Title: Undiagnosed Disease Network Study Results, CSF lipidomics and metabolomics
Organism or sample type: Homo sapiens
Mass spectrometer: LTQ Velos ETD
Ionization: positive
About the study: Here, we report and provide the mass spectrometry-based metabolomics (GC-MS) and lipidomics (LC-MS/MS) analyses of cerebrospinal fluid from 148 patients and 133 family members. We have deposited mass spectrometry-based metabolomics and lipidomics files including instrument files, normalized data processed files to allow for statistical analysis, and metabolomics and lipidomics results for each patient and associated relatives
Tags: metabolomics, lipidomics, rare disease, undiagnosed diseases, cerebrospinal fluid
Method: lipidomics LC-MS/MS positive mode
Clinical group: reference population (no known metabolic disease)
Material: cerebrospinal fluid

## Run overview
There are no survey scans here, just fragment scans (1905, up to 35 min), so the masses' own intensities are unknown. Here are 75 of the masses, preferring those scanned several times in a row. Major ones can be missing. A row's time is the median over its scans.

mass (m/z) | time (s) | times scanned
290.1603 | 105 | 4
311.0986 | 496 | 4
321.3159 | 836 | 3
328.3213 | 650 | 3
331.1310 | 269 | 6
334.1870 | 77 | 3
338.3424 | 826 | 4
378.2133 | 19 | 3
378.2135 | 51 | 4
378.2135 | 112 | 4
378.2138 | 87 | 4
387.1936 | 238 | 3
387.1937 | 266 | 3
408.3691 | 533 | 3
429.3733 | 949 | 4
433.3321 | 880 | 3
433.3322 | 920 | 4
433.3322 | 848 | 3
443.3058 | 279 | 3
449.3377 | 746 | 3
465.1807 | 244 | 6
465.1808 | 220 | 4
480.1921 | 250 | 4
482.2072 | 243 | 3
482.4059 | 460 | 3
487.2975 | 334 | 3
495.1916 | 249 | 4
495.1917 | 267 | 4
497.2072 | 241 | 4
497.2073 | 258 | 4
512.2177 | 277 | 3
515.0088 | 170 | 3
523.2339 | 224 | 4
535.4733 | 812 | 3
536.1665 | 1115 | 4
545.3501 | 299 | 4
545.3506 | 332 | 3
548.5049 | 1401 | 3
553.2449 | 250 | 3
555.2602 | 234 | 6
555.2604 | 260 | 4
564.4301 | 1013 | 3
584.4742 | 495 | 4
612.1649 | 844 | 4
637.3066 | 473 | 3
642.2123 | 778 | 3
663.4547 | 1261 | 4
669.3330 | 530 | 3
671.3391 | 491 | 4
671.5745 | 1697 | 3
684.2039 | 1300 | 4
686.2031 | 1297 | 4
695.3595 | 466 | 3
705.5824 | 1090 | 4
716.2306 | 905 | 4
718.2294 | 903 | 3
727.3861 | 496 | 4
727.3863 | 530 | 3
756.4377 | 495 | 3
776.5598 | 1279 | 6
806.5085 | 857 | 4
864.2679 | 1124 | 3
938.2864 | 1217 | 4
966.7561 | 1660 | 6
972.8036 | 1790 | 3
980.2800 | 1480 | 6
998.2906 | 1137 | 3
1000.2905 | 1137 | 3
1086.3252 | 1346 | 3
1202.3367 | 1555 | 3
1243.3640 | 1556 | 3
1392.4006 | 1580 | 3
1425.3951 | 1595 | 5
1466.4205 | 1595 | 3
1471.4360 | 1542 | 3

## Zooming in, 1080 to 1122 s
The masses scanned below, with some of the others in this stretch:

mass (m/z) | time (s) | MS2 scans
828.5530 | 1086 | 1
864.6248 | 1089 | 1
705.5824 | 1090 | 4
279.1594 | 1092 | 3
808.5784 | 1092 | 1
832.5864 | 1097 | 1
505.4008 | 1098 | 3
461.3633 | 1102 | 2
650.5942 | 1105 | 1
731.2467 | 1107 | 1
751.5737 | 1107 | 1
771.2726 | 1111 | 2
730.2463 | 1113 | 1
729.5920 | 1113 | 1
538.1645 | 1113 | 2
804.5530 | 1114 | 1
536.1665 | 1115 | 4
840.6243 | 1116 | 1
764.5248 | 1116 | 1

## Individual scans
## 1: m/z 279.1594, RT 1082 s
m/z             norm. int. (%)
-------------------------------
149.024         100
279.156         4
C16H23O4+; most likely C16H22O4 as [M+H]+. No structure assigned. Class: Benzene and substituted derivatives.
Possible structures for C16H22O4 [M+H]+ (probability):
Diisobutyl phthalate, CC(C)COC(=O)c1ccccc1C(=O)OCC(C)C: 21%
Dibutyl phthalate, CCCCOC(=O)c1ccccc1C(=O)OCCCC: 6%
Octyl hydrogen phthalate, CCCCCCCCOC(=O)c1ccccc1C(=O)O: 6%
not listed: 67%
Annotated peaks:
149.024 = C8H5O3+
279.156 = C16H23O4+ (precursor)

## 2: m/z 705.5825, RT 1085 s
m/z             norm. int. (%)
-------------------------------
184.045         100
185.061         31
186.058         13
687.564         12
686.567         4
Candidate ion formulas, none certain: C40H82O7P+, score 0.13.

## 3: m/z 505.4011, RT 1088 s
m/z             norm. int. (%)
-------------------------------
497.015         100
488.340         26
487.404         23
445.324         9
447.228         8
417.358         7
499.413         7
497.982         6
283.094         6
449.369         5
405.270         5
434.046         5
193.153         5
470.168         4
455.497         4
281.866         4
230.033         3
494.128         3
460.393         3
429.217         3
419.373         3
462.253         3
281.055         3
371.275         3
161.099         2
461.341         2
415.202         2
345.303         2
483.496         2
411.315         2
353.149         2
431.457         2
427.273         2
Best ion formula, uncertain: C30H53N2O4+. This scan alone may not settle the call. Much of the strong signal is not assigned to this ion.

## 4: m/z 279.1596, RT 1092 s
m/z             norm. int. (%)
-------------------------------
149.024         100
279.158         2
C16H23O4+; most likely C16H22O4 as [M+H]+. No structure assigned. Class: Benzene and substituted derivatives.
Possible structures for C16H22O4 [M+H]+ (probability):
Octyl hydrogen phthalate, CCCCCCCCOC(=O)c1ccccc1C(=O)O: 28%
Diisobutyl phthalate, CC(C)COC(=O)c1ccccc1C(=O)OCC(C)C: 5%
Dibutyl phthalate, CCCCOC(=O)c1ccccc1C(=O)OCCCC: 5%
not listed: 62%
Annotated peaks:
149.024 = C8H5O3+
279.158 = C16H23O4+ (precursor)

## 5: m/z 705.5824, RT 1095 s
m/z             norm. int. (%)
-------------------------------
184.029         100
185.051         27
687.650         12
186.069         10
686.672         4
Candidate ion formulas, none certain: C40H82O7P+, score 0.11.

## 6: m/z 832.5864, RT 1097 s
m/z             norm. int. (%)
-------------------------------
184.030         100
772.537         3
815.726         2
A weak lead: PC 40:7, C48H82NO8P, [M+H]+. This scan alone may not settle the call.

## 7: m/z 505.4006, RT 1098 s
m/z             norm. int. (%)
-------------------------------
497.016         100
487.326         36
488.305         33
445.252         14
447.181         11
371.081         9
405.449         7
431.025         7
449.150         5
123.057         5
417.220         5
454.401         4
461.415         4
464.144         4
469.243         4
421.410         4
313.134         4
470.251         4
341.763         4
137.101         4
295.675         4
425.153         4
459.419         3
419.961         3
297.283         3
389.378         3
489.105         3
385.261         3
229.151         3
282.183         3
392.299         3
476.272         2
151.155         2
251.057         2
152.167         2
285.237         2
Best ion formula, uncertain: C30H53N2O4+. This scan alone may not settle the call. Much of the strong signal is not assigned to this ion.

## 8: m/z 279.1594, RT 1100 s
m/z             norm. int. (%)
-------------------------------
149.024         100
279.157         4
C16H23O4+; most likely C16H22O4 as [M+H]+. No structure assigned. Class: Benzene and substituted derivatives.
Possible structures for C16H22O4 [M+H]+ (probability):
Dibutyl phthalate, CCCCOC(=O)c1ccccc1C(=O)OCCCC: 30%
Diisobutyl phthalate, CC(C)COC(=O)c1ccccc1C(=O)OCC(C)C: 6%
Octyl hydrogen phthalate, CCCCCCCCOC(=O)c1ccccc1C(=O)O: 5%
not listed: 59%
Annotated peaks:
149.024 = C8H5O3+
279.157 = C16H23O4+ (precursor)

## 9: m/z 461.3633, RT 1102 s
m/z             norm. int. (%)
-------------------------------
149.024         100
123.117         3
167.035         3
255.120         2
C29H49O4+; most likely C29H48O4 as [M+H]+. No structure assigned. Class: Benzene and substituted derivatives.
Possible structures for C29H48O4 [M+H]+ (probability):
1-O-decyl 2-O-undecyl benzene-1,2-dicarboxylate, CCCCCCCCCCCOC(=O)c1ccccc1C(=O)OCCCCCCCCCC: 23%
2-henicosoxycarbonylbenzoic acid, CCCCCCCCCCCCCCCCCCCCCOC(=O)c1ccccc1C(=O)O: 11%
not listed: 66%
Annotated peaks:
149.024 = C8H5O3+

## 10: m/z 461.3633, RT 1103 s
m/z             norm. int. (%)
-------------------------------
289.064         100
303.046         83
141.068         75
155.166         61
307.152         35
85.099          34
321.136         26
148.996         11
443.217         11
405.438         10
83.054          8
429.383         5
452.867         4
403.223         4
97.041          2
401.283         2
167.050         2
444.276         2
Ion formula C29H49O4+; adduct and structure open. This scan alone may not settle the call. Much of the strong signal is not assigned to this ion.

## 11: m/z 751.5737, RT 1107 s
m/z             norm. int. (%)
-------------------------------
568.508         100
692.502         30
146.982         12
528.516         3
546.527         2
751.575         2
Probably SM 36:2;O2, C41H81N2O6P, as [M+Na]+.
Annotated peaks:
146.982 = C2H5NaO4P+
692.502 = C38H72NNaO6P+ loss of C3H9N
751.575 = C41H81N2NaO6P+ (precursor)

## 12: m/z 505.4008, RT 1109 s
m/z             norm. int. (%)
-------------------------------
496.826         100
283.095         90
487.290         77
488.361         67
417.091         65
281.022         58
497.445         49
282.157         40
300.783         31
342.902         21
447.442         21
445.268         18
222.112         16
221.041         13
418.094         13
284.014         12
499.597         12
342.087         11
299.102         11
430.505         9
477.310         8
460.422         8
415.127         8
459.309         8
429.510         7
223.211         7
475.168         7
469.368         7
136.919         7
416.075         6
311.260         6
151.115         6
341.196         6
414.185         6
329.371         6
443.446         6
Best ion formula, uncertain: C30H53N2O4+. This scan alone may not settle the call. Much of the strong signal is not assigned to this ion.

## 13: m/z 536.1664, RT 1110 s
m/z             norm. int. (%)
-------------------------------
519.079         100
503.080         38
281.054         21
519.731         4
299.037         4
Likely siloxane background ion. This scan alone may not settle the call.

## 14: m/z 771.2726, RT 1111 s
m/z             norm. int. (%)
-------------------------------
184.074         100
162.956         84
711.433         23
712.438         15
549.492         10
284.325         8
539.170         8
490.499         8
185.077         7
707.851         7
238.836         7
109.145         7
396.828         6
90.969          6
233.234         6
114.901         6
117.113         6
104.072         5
Small ions: 117.113 C4H13N4+, 104.072 C4H10NO2+.

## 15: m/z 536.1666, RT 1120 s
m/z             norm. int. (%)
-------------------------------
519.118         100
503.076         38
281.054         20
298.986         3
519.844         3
Likely siloxane background ion. This scan alone may not settle the call.

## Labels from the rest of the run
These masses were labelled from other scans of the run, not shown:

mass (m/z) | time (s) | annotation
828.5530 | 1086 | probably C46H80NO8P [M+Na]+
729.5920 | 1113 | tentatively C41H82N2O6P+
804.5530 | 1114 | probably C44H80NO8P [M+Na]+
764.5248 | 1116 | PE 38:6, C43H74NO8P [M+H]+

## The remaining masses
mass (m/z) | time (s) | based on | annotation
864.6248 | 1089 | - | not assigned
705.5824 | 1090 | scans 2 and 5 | not assigned
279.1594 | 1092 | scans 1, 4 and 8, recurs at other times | probably C16H22O4 [M+H]+ (perhaps background, or a peak's tail)
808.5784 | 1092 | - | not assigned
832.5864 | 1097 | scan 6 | tentatively PC 40:7, C48H82NO8P [M+H]+
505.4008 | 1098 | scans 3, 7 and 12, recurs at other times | tentatively C30H53N2O4+ (the spectrum may be mixed) (perhaps background, or a peak's tail)
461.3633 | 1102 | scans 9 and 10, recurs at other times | probably C29H48O4 [M+H]+ (perhaps background, or a peak's tail)
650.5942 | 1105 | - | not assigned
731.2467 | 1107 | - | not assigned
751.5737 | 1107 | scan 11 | likely SM 36:2;O2, C41H81N2O6P [M+Na]+
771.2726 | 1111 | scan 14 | not assigned
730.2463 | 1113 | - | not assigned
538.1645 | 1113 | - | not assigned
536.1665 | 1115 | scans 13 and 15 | probably a siloxane background ion
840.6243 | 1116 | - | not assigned